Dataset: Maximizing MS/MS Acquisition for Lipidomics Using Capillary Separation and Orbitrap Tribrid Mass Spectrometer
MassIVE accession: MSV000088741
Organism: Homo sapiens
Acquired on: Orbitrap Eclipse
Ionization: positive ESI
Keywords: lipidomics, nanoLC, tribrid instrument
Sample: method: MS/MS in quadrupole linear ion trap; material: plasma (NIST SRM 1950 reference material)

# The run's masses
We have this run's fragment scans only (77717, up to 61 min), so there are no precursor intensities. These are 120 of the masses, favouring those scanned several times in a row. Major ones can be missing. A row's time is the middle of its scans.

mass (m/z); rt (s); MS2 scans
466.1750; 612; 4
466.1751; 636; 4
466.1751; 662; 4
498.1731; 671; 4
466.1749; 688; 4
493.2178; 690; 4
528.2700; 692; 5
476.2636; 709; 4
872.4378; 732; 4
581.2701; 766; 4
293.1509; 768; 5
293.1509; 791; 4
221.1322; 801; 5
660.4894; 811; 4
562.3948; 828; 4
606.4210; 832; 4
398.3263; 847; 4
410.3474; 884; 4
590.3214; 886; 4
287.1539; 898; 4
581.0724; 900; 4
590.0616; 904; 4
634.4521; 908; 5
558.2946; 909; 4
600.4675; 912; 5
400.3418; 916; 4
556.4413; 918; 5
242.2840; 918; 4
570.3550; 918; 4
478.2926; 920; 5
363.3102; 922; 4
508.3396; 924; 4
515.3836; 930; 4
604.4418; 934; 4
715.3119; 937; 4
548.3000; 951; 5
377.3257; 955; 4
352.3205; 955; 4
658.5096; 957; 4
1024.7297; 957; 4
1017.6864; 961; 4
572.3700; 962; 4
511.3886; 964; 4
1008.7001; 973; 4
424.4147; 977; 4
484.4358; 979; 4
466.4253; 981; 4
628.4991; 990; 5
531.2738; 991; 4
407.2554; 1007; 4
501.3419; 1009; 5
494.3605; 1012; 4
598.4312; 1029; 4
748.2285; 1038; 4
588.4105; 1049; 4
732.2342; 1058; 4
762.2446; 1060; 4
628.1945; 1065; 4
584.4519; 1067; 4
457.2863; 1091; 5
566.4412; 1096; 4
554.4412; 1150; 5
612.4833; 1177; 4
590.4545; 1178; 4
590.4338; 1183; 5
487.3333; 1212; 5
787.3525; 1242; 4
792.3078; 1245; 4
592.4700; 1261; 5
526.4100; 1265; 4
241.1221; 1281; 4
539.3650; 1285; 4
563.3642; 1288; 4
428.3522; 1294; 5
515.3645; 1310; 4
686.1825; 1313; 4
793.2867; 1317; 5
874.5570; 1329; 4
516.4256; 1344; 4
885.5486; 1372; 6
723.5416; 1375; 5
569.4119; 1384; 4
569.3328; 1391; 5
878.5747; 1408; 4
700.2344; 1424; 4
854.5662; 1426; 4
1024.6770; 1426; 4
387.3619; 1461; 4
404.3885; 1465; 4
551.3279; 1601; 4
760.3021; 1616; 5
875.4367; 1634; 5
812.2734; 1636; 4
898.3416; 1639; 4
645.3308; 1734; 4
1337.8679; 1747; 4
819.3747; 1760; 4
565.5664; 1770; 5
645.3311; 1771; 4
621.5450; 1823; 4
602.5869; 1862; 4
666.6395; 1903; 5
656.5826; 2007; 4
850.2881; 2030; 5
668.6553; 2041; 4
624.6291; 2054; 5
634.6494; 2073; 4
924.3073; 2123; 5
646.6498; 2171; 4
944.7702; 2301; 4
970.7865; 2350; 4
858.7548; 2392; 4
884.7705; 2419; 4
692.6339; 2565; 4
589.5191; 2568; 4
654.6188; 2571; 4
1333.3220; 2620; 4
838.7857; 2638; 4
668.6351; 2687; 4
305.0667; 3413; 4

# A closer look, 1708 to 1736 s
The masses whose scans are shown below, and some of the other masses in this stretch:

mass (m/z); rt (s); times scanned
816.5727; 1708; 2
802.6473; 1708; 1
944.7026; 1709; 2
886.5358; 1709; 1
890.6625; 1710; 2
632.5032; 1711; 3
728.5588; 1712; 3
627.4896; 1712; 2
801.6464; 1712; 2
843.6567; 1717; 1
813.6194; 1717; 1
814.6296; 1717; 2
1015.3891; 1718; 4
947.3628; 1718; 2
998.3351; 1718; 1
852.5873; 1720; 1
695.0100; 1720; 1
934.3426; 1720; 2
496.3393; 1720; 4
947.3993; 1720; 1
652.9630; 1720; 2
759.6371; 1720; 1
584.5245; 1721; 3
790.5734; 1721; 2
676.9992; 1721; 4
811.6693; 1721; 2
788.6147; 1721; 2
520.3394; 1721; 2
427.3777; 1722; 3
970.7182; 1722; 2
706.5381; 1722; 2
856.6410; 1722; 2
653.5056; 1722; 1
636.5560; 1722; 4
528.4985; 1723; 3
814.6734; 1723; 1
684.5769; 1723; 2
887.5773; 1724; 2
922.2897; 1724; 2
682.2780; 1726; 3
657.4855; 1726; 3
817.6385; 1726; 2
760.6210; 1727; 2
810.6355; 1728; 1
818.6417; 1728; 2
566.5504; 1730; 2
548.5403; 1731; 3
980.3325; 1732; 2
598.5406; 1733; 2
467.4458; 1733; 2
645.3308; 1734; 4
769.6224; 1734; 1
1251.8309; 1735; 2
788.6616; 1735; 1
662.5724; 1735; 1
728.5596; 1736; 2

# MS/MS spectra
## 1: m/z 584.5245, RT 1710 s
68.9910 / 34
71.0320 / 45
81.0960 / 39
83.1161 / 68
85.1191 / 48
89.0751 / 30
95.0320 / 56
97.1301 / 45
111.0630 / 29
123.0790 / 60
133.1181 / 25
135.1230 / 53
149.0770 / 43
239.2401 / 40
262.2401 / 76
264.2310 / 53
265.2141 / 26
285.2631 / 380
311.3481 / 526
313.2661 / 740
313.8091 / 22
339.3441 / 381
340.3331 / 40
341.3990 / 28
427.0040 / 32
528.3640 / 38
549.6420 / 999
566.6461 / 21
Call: Best ion formula, uncertain: C35H70NO5+. Some main peaks are unassigned, so the spectrum may be mixed.

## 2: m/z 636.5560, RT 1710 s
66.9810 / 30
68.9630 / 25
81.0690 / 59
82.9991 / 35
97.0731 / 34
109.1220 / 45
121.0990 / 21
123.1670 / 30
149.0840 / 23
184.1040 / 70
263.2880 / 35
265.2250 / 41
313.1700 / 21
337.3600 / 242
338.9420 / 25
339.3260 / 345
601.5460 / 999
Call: Best ion formula, uncertain: C39H74NO5+.

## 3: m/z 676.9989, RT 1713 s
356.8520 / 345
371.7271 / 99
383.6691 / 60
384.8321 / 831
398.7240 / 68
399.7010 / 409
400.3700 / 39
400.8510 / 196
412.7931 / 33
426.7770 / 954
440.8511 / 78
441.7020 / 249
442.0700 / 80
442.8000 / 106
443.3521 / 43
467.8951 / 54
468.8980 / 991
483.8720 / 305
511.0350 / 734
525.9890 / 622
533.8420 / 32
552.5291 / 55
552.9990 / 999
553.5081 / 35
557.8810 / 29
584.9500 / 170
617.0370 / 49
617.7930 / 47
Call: Likely inorganic or metal-containing ion. Confidence 0.65.

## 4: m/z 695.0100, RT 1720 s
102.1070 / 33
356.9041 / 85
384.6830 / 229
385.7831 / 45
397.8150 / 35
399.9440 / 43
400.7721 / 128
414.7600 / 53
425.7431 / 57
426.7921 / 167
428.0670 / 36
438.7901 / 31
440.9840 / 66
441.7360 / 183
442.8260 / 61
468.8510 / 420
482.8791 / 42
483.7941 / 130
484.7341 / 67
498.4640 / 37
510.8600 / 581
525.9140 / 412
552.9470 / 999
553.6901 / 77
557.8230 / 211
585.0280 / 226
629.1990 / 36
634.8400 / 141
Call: Likely inorganic or metal-containing ion. Confidence 0.65.

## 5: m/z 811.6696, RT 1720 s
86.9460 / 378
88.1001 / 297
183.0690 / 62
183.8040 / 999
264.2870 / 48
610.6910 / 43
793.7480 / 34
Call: Best ion formula, uncertain: C47H92N2O6P+. This ion alone may not settle the call. Some main peaks are unassigned, so the spectrum may be mixed.

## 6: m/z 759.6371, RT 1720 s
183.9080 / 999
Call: Best ion formula, uncertain: C43H88N2O6P+. This ion alone may not settle the call. Some main peaks are unassigned, so the spectrum may be mixed.

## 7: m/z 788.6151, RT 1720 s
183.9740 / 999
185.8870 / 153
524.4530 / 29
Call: Ion formula C44H87NO8P+; adduct and structure open. This scan alone may not settle the call. Some main peaks are unassigned, so the spectrum may be mixed.

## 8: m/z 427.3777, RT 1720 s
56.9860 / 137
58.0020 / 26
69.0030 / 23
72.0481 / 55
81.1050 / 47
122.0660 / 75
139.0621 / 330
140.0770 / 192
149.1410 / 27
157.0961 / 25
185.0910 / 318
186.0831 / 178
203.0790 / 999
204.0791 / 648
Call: Ion formula C26H51O4+; adduct and structure open. This scan alone may not settle the call. Some main peaks are unassigned, so the spectrum may be mixed.

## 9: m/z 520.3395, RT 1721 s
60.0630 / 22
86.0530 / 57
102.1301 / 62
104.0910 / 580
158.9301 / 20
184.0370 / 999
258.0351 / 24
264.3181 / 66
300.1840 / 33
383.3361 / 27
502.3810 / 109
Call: Likely formula C26H50NO7P ([M+H]+, ion C26H51NO7P+). This scan alone may not settle the call. Confidence 0.79.
Assigned peaks:
- m/z 184.0370 C4H11NO5P+

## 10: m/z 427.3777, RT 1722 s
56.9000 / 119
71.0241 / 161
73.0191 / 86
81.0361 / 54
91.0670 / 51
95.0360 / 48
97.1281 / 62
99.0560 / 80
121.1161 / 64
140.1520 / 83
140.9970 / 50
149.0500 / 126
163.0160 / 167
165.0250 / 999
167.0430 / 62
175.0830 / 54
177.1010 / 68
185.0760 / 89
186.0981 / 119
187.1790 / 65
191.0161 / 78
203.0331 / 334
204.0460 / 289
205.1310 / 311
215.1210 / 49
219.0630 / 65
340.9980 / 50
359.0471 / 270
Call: Ion formula C26H51O4+; adduct and structure open. This scan alone may not settle the call. Some main peaks are unassigned, so the spectrum may be mixed.

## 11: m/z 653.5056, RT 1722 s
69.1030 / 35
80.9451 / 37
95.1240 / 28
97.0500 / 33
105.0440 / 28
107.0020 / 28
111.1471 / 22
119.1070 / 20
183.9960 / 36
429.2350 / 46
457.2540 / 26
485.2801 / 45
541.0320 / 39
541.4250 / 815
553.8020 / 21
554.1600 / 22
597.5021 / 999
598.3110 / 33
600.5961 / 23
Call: Tentative formulas, best first: C44H65N2O2+ 0.12.

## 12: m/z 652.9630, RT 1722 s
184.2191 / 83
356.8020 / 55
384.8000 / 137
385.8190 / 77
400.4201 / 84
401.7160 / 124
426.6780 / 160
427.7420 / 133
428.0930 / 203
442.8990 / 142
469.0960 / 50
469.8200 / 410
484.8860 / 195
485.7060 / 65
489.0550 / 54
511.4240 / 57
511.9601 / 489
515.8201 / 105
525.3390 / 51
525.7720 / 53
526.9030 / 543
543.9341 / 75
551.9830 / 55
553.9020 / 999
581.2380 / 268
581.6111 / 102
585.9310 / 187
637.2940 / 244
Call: Likely inorganic or metal-containing ion. Confidence 0.65.

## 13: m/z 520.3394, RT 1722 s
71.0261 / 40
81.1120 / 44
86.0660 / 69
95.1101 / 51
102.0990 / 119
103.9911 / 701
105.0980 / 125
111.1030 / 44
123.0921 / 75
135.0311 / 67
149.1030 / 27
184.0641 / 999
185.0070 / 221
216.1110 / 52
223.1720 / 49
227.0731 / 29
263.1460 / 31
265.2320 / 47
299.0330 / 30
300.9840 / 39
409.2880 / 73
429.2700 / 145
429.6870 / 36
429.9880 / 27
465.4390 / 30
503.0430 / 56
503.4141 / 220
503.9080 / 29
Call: Ion formula C26H51NO7P+; adduct and structure open. This scan alone may not settle the call.

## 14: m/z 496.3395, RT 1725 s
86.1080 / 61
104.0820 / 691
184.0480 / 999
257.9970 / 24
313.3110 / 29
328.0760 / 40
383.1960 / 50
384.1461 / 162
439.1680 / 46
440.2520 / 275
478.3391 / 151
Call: Ion formula C24H51NO7P+; adduct and structure open. This scan alone may not settle the call. Confidence 0.95.

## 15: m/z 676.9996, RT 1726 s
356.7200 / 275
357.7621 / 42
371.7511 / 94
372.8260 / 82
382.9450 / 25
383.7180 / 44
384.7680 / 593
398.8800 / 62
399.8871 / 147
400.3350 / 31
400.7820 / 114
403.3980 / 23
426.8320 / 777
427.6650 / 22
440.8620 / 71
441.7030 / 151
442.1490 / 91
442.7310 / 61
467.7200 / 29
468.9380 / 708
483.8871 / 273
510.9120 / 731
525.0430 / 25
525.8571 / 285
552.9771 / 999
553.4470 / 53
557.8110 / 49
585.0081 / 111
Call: Likely inorganic or metal-containing ion. Confidence 0.65.

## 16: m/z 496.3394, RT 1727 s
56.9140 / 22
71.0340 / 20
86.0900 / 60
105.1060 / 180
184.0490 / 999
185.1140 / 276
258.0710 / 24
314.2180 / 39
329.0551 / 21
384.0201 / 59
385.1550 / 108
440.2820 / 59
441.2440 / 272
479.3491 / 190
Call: Ion formula C24H51NO7P+; adduct and structure open. This scan alone may not settle the call. Some main peaks are unassigned, so the spectrum may be mixed.

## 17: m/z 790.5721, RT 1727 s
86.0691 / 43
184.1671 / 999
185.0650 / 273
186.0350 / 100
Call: Best ion formula, uncertain: C46H81NO7P+. This scan alone may not settle the call. Some main peaks are unassigned, so the spectrum may be mixed.

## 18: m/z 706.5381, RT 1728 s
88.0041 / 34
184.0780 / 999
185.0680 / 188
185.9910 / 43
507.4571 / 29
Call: Ion formula C38H77NO8P+; adduct and structure open. Some main peaks are unassigned, so the spectrum may be mixed.

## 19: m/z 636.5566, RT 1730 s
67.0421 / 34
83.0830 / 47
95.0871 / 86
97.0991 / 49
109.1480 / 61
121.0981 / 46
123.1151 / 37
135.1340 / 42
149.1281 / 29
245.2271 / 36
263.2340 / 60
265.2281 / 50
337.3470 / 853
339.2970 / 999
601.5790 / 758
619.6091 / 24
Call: Best ion formula, uncertain: C39H74NO5+. Some main peaks are unassigned, so the spectrum may be mixed.

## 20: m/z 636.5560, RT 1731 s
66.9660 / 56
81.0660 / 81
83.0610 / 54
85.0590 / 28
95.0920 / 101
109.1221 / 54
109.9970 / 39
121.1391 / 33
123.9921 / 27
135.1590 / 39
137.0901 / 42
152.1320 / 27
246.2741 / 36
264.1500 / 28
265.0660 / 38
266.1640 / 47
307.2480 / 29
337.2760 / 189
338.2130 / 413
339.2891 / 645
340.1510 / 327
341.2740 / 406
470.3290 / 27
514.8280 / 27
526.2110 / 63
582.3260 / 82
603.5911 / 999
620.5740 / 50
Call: Best ion formula, uncertain: C39H74NO5+.

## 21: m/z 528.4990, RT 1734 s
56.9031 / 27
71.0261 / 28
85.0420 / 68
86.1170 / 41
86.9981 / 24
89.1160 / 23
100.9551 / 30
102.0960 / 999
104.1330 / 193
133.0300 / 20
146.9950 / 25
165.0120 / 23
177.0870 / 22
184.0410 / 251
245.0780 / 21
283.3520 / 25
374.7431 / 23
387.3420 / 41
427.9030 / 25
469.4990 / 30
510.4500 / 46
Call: Best ion formula, uncertain: C32H66NO4+. Some main peaks are unassigned, so the spectrum may be mixed.

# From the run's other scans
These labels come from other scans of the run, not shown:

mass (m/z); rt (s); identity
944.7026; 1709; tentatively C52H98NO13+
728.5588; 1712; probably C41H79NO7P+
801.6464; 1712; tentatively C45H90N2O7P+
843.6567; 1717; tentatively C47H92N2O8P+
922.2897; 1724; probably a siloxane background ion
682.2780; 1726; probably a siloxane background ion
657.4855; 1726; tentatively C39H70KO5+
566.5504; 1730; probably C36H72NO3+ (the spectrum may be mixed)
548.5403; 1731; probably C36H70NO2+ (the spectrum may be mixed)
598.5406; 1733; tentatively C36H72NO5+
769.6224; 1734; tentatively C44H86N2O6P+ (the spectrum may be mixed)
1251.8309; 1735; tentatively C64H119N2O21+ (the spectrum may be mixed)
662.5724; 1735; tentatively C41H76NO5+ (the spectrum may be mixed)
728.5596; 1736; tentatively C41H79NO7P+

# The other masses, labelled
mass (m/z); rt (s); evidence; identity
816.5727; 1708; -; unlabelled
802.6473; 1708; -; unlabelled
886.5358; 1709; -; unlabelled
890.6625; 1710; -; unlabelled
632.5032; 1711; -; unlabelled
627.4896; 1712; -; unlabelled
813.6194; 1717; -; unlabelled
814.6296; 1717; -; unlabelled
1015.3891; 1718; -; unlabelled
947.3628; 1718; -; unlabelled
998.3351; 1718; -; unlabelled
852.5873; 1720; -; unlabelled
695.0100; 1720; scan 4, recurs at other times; probably an inorganic or metal-containing ion (perhaps background, or a peak's tail)
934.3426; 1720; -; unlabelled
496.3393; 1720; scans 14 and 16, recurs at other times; probably C24H51NO7P+ (perhaps background, or a peak's tail)
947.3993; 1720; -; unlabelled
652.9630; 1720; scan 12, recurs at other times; probably an inorganic or metal-containing ion (perhaps background, or a peak's tail)
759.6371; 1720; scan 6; tentatively C43H88N2O6P+ (the spectrum may be mixed)
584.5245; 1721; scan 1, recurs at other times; tentatively C35H70NO5+ (the spectrum may be mixed) (perhaps background, or a peak's tail)
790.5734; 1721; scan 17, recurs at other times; tentatively C46H81NO7P+ (the spectrum may be mixed) (perhaps background, or a peak's tail)
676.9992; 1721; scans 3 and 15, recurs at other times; probably an inorganic or metal-containing ion (perhaps background, or a peak's tail)
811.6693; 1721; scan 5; tentatively C47H92N2O6P+ (the spectrum may be mixed)
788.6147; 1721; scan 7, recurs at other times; probably C44H87NO8P+ (the spectrum may be mixed) (perhaps background, or a peak's tail)
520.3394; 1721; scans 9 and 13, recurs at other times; probably C26H50NO7P [M+H]+ (perhaps background, or a peak's tail)
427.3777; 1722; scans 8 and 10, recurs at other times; probably C26H51O4+ (the spectrum may be mixed) (perhaps background, or a peak's tail)
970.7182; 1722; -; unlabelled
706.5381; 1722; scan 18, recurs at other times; probably C38H77NO8P+ (the spectrum may be mixed) (perhaps background, or a peak's tail)
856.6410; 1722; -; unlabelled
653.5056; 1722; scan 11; unlabelled
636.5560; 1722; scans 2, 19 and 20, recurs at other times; tentatively C39H74NO5+ (perhaps background, or a peak's tail)
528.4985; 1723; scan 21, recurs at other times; tentatively C32H66NO4+ (the spectrum may be mixed) (perhaps background, or a peak's tail)
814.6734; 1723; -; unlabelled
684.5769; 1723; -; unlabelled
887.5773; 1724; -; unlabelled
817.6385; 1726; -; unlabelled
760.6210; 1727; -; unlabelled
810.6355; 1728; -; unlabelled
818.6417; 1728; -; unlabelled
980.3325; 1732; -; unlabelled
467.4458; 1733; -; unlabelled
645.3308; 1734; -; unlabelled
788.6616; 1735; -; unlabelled